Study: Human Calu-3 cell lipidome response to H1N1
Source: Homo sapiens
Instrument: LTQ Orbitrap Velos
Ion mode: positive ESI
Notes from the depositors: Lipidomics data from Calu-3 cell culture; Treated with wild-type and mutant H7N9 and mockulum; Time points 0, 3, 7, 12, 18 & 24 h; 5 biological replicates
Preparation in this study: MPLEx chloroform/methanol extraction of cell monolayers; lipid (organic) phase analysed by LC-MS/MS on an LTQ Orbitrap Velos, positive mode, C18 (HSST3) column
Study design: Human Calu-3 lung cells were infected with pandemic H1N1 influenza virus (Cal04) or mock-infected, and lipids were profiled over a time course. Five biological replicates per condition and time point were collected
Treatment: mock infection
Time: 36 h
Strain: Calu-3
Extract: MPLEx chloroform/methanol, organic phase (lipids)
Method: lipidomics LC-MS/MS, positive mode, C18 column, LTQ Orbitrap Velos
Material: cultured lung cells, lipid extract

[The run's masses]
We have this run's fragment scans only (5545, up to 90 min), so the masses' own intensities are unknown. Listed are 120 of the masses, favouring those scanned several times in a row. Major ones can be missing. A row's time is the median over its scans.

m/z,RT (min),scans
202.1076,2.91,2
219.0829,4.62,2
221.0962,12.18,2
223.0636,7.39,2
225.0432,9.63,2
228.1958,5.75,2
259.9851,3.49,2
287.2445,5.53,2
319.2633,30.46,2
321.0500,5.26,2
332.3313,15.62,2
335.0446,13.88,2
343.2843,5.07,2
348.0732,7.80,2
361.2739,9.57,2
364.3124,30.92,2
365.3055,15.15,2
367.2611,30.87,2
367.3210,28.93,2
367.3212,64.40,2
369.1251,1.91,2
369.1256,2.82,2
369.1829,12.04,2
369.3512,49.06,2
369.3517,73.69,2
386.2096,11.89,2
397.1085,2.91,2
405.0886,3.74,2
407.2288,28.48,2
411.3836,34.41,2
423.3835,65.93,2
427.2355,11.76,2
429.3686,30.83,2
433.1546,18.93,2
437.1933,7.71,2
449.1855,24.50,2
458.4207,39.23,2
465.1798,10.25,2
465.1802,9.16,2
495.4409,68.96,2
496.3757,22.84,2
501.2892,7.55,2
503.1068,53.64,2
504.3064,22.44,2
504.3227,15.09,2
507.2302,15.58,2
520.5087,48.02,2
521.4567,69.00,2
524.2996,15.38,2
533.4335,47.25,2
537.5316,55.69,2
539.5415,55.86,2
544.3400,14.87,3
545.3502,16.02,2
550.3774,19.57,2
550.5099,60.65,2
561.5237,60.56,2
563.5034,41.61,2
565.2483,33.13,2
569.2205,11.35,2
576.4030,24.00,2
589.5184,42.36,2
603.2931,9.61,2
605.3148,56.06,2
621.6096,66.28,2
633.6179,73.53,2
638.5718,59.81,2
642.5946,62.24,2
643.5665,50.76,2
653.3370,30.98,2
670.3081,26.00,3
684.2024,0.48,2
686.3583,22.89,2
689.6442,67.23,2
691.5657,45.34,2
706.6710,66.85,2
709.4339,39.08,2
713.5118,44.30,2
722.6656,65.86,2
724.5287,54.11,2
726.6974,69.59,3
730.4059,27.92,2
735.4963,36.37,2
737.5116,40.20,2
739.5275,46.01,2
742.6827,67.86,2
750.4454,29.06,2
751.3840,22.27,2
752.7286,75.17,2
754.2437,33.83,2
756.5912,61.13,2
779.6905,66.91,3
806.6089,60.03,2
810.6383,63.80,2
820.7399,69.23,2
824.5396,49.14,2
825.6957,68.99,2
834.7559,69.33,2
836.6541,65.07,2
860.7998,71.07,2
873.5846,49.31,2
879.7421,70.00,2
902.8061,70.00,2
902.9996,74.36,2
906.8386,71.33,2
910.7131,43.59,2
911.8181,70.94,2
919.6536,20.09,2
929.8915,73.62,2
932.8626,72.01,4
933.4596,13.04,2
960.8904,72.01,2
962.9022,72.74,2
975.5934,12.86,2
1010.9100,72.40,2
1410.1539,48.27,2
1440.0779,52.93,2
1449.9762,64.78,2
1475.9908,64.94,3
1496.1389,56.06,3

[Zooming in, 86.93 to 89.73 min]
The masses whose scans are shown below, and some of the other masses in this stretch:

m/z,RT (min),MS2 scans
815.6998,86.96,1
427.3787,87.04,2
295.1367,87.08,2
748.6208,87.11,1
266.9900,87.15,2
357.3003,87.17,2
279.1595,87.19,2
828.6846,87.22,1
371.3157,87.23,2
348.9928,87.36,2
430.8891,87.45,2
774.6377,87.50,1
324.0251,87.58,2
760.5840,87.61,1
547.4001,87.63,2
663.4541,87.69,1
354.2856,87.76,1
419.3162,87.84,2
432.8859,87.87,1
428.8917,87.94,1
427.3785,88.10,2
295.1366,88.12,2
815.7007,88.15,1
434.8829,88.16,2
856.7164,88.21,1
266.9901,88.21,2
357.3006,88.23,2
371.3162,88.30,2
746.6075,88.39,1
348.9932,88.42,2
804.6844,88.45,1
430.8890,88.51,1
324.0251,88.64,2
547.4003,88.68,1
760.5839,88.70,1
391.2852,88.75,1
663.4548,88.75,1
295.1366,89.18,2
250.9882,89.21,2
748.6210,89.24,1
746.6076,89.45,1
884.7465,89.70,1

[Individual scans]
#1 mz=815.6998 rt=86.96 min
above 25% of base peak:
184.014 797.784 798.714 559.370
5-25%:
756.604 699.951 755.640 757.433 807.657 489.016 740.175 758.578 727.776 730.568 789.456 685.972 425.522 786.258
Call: Ion formula probably C47H96N2O6P+.

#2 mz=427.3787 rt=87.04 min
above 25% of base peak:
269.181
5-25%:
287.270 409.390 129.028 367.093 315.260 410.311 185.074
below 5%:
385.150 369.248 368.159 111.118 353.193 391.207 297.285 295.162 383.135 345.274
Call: Composition C26H51O4+; not identified further. This scan alone may not settle the call. Much of the strong signal is not assigned to this ion.

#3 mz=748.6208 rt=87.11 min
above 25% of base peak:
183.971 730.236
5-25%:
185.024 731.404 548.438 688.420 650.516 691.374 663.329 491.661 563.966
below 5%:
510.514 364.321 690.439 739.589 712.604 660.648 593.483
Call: Ion formula probably C42H87NO7P+. This scan alone may not settle the call.

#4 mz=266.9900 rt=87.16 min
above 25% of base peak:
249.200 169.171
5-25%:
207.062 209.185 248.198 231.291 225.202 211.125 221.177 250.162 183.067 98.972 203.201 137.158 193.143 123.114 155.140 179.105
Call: Likely inorganic or metal-containing ion. This scan alone may not settle the call.

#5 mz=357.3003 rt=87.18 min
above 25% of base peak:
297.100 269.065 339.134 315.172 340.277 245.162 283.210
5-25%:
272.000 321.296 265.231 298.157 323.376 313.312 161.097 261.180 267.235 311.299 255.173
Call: Ion formula probably C21H41O4+. This scan alone may not settle the call.

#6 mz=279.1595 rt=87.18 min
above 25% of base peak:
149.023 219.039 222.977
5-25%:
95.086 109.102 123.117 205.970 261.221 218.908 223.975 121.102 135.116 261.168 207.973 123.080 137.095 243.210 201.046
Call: [M+H]+ of C16H22O4; a weak lead is Dibutyl phthalate, CCCCOC(=O)c1ccccc1C(=O)OCCCC or something close to it. Class: Benzene and substituted derivatives.
Chance of each structure for C16H22O4 [M+H]+: Dibutyl phthalate, CCCCOC(=O)c1ccccc1C(=O)OCCCC 0.10; Octyl hydrogen phthalate, CCCCCCCCOC(=O)c1ccccc1C(=O)O 0.04; other 0.86
Peak assignments: 95.086 C7H11+; 109.102 C8H13+; 121.102 C9H13+; 123.080 C8H11O+; 123.117 C9H15+; 135.116 C10H15+; 137.095 C9H13O+; 149.023 C8H5O3+

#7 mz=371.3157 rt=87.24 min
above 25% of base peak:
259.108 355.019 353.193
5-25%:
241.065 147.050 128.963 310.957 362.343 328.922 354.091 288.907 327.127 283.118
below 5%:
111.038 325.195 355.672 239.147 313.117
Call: Composition C22H43O4+; not identified further. This scan alone may not settle the call. Much of the strong signal is not assigned to this ion.

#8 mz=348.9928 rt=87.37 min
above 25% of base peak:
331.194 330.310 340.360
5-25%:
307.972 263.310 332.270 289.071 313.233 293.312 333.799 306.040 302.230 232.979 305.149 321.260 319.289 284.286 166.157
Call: Likely inorganic or metal-containing ion. This scan alone may not settle the call.

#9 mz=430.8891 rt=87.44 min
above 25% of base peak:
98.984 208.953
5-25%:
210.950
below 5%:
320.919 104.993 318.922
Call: Likely inorganic or metal-containing ion.

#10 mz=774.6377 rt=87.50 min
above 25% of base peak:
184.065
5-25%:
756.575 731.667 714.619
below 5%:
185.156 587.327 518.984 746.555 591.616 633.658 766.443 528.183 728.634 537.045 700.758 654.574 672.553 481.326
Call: Ion formula probably C44H89NO7P+.
Peak assignments: 714.619 C42H85NO5P+ (C2H4O2 lost)

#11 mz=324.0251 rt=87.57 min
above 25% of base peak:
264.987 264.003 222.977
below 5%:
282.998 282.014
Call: Likely inorganic or metal-containing ion. This scan alone may not settle the call.

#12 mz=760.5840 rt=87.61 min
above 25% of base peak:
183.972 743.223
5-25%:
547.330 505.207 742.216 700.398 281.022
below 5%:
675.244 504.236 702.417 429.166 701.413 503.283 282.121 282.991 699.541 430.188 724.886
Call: Ion formula probably C42H83NO8P+. This scan alone may not settle the call. Much of the strong signal is not assigned to this ion.

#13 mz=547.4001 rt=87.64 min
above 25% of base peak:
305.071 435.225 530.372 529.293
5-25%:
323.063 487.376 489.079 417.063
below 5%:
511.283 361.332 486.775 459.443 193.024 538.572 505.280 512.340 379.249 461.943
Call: Composition C33H55O6+; not identified further. This scan alone may not settle the call. Much of the strong signal is not assigned to this ion.

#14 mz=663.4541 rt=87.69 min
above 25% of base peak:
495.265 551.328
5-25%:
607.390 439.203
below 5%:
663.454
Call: Likely Tris(2,4-di-tert-butylphenyl)phosphate, CC(C)(C)c1ccc(OP(=O)(Oc2ccc(C(C)(C)C)cc2C(C)(C)C)Oc2ccc(C(C)(C)C)cc2C(C)(C)C)c(C(C)(C)C)c1 (C42H63O4P, [M+H]+). Class: Organic phosphoric acids and derivatives.
Chance of each structure for C42H63O4P [M+H]+: Tris(2,4-di-tert-butylphenyl)phosphate, CC(C)(C)c1ccc(OP(=O)(Oc2ccc(C(C)(C)C)cc2C(C)(C)C)Oc2ccc(C(C)(C)C)cc2C(C)(C)C)c(C(C)(C)C)c1 0.80; tris(3,5-ditert-butylphenyl) phosphate, CC(C)(C)c1cc(OP(=O)(Oc2cc(C(C)(C)C)cc(C(C)(C)C)c2)Oc2cc(C(C)(C)C)cc(C(C)(C)C)c2)cc(C(C)(C)C)c1 0.04; other 0.16
Peak assignments: 439.203 C26H32O4P+; 495.265 C30H40O4P+; 551.328 C34H48O4P+; 607.390 C38H56O4P+ (C4H8 lost); 663.454 precursor

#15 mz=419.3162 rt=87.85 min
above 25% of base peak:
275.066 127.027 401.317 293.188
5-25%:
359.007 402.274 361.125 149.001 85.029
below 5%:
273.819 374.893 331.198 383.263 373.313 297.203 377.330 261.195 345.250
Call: Ion formula probably C26H43O4+. This scan alone may not settle the call. Much of the strong signal is not assigned to this ion.

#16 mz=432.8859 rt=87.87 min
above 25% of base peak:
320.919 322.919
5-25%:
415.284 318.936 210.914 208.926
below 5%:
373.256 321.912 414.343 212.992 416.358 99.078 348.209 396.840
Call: Likely inorganic or metal-containing ion.

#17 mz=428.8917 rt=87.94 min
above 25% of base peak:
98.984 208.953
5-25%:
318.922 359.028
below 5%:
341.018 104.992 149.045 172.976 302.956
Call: Composition C9H16Cl6O4P+; not identified further.

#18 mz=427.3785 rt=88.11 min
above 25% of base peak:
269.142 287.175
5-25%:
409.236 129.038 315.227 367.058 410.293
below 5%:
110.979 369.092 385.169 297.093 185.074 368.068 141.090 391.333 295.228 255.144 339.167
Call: Composition C26H51O4+; not identified further. This scan alone may not settle the call. Much of the strong signal is not assigned to this ion.

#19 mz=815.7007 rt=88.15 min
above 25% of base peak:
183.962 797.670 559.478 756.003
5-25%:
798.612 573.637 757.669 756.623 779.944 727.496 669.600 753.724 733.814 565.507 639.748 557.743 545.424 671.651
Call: Ion formula probably C47H96N2O6P+.

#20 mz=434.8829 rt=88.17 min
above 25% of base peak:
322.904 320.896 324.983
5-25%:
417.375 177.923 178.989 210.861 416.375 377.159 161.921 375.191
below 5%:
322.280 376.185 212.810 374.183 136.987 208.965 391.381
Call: Likely inorganic or metal-containing ion. This scan alone may not settle the call.

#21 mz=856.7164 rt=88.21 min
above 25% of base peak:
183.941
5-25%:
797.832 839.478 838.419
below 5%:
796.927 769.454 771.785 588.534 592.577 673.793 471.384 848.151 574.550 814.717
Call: Ion formula probably C50H99NO7P+. This scan alone may not settle the call. Much of the strong signal is not assigned to this ion.

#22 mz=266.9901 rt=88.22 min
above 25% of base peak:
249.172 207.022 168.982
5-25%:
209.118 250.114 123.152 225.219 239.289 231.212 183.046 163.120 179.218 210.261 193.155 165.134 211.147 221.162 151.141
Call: Likely inorganic or metal-containing ion. This scan alone may not settle the call.

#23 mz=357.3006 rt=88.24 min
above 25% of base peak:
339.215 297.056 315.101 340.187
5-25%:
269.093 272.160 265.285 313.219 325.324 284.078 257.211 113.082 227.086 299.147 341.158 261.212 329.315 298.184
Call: Ion formula probably C21H41O4+. This scan alone may not settle the call.

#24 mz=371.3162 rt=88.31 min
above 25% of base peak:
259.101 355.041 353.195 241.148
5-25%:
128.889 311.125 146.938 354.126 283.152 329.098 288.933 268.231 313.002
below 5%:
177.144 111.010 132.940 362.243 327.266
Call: Composition C22H43O4+; not identified further. This scan alone may not settle the call. Much of the strong signal is not assigned to this ion.

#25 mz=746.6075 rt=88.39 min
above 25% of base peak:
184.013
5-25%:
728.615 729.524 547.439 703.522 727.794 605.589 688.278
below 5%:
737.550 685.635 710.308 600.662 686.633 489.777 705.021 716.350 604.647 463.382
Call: Ion formula probably C42H85NO7P+. Class: Glycerophospholipids.
Peak assignments: 605.589 C40H77O3+

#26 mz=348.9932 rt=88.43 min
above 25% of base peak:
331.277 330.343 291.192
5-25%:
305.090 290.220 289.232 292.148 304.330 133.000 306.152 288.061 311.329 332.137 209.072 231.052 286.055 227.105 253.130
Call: Likely inorganic or metal-containing ion. This scan alone may not settle the call.

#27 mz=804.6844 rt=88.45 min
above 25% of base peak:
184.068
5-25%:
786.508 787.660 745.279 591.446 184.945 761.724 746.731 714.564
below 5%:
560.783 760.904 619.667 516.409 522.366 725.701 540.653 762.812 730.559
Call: Ion formula probably C46H95NO7P+. Much of the strong signal is not assigned to this ion.

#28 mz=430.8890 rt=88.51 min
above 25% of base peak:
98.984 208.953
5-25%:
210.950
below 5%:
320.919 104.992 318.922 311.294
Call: Likely inorganic or metal-containing ion.

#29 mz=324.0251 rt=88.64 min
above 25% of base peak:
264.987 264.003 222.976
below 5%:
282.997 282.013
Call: Formula candidates: C8H16KNO8P+, score 0.10. Mass differences fit C2H4O2 to 264.003.

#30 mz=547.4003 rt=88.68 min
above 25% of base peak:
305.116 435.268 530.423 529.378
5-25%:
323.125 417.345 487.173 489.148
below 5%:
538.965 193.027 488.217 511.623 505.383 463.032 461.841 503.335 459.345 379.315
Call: Composition C33H55O6+; not identified further. This scan alone may not settle the call. Much of the strong signal is not assigned to this ion.

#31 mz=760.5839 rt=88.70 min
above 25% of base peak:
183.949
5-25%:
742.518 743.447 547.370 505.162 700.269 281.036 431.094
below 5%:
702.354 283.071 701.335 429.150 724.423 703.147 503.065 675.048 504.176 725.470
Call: Ion formula probably C42H83NO8P+. Much of the strong signal is not assigned to this ion.

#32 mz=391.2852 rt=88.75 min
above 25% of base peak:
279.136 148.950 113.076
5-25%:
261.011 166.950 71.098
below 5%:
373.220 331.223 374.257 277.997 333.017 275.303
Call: Ion formula probably C24H39O4+. This scan alone may not settle the call. Much of the strong signal is not assigned to this ion.

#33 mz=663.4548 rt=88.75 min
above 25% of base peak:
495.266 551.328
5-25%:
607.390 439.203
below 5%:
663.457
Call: Likely Tris(2,4-di-tert-butylphenyl)phosphate, CC(C)(C)c1ccc(OP(=O)(Oc2ccc(C(C)(C)C)cc2C(C)(C)C)Oc2ccc(C(C)(C)C)cc2C(C)(C)C)c(C(C)(C)C)c1 (C42H63O4P, [M+H]+). Class: Organic phosphoric acids and derivatives.
Chance of each structure for C42H63O4P [M+H]+: Tris(2,4-di-tert-butylphenyl)phosphate, CC(C)(C)c1ccc(OP(=O)(Oc2ccc(C(C)(C)C)cc2C(C)(C)C)Oc2ccc(C(C)(C)C)cc2C(C)(C)C)c(C(C)(C)C)c1 0.80; tris(3,5-ditert-butylphenyl) phosphate, CC(C)(C)c1cc(OP(=O)(Oc2cc(C(C)(C)C)cc(C(C)(C)C)c2)Oc2cc(C(C)(C)C)cc(C(C)(C)C)c2)cc(C(C)(C)C)c1 0.04; other 0.16
Peak assignments: 439.203 C26H32O4P+; 495.266 C30H40O4P+; 551.328 C34H48O4P+; 607.390 C38H56O4P+ (C4H8 lost); 663.457 precursor

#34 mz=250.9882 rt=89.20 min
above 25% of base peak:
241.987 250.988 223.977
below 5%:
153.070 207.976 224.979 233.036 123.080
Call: Likely inorganic or metal-containing ion.

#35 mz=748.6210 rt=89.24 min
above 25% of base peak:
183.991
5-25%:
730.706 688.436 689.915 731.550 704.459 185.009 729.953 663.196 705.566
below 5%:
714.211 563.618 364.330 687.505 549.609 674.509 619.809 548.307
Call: Ion formula probably C42H87NO7P+.

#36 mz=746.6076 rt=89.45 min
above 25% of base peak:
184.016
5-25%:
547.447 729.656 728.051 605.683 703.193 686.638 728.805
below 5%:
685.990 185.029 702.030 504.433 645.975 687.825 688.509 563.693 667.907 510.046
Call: Ion formula probably C42H85NO7P+.
Peak assignments: 184.016 C7H7NO3P+; 547.447 C31H64O5P+

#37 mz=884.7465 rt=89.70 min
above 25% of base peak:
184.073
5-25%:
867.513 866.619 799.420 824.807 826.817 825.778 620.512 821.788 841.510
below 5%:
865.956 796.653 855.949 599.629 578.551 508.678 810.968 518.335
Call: ether phosphatidylcholine; PC O-44:2; C52H102NO7P; [M+H]+.
Peak assignments: 184.073 C5H15NO4P+

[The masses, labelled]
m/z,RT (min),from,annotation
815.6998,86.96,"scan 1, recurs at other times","tentatively C47H96N2O6P+ (perhaps background, or a peak's tail)"
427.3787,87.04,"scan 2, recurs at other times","probably C26H51O4+ (the spectrum may be mixed) (perhaps background, or a peak's tail)"
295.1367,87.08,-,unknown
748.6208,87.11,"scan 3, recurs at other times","tentatively C42H87NO7P+ (perhaps background, or a peak's tail)"
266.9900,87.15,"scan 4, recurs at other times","probably an inorganic or metal-containing ion (perhaps background, or a peak's tail)"
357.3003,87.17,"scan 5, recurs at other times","tentatively C21H41O4+ (perhaps background, or a peak's tail)"
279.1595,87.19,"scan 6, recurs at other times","tentatively Dibutyl phthalate or an isomer, C16H22O4 [M+H]+, usually a lab contaminant (perhaps background, or a peak's tail)"
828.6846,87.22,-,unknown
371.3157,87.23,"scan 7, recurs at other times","probably C22H43O4+ (the spectrum may be mixed) (perhaps background, or a peak's tail)"
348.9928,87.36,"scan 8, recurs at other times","probably an inorganic or metal-containing ion (perhaps background, or a peak's tail)"
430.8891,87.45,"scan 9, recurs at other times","probably an inorganic or metal-containing ion (perhaps background, or a peak's tail)"
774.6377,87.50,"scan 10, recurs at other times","tentatively C44H89NO7P+ (perhaps background, or a peak's tail)"
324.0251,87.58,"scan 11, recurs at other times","probably an inorganic or metal-containing ion (perhaps background, or a peak's tail)"
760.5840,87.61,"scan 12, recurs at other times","tentatively C42H83NO8P+ (the spectrum may be mixed) (perhaps background, or a peak's tail)"
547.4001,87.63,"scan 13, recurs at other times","probably C33H55O6+ (the spectrum may be mixed) (perhaps background, or a peak's tail)"
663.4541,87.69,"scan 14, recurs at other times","likely Tris(2,4-di-tert-butylphenyl)phosphate, C42H63O4P [M+H]+, usually a lab contaminant (perhaps background, or a peak's tail)"
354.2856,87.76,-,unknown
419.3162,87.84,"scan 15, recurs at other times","tentatively C26H43O4+ (the spectrum may be mixed) (perhaps background, or a peak's tail)"
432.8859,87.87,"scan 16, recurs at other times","probably an inorganic or metal-containing ion (perhaps background, or a peak's tail)"
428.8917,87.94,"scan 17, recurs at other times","probably C9H16Cl6O4P+ (perhaps background, or a peak's tail)"
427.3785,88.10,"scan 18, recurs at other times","probably C26H51O4+ (the spectrum may be mixed) (perhaps background, or a peak's tail)"
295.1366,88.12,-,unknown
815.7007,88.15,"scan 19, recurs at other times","tentatively C47H96N2O6P+ (perhaps background, or a peak's tail)"
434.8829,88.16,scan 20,probably an inorganic or metal-containing ion
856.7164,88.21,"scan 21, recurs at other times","tentatively C50H99NO7P+ (the spectrum may be mixed) (perhaps background, or a peak's tail)"
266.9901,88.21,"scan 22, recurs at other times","probably an inorganic or metal-containing ion (perhaps background, or a peak's tail)"
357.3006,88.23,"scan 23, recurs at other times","tentatively C21H41O4+ (perhaps background, or a peak's tail)"
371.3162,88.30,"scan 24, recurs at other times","probably C22H43O4+ (the spectrum may be mixed) (perhaps background, or a peak's tail)"
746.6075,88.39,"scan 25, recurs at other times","tentatively C42H85NO7P+ (perhaps background, or a peak's tail)"
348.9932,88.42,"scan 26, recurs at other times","probably an inorganic or metal-containing ion (perhaps background, or a peak's tail)"
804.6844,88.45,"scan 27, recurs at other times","tentatively C46H95NO7P+ (the spectrum may be mixed) (perhaps background, or a peak's tail)"
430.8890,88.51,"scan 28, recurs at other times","probably an inorganic or metal-containing ion (perhaps background, or a peak's tail)"
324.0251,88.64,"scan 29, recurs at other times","unknown (perhaps background, or a peak's tail)"
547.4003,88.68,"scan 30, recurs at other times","probably C33H55O6+ (the spectrum may be mixed) (perhaps background, or a peak's tail)"
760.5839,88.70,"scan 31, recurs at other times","tentatively C42H83NO8P+ (the spectrum may be mixed) (perhaps background, or a peak's tail)"
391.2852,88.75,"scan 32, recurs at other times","tentatively C24H39O4+ (the spectrum may be mixed) (perhaps background, or a peak's tail)"
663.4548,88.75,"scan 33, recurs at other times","likely Tris(2,4-di-tert-butylphenyl)phosphate, C42H63O4P [M+H]+, usually a lab contaminant (perhaps background, or a peak's tail)"
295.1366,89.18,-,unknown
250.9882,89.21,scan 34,probably an inorganic or metal-containing ion
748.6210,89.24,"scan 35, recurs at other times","tentatively C42H87NO7P+ (perhaps background, or a peak's tail)"
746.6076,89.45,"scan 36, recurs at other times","tentatively C42H85NO7P+ (perhaps background, or a peak's tail)"
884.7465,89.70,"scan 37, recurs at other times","PC O-44:2, C52H102NO7P [M+H]+ (perhaps background, or a peak's tail)"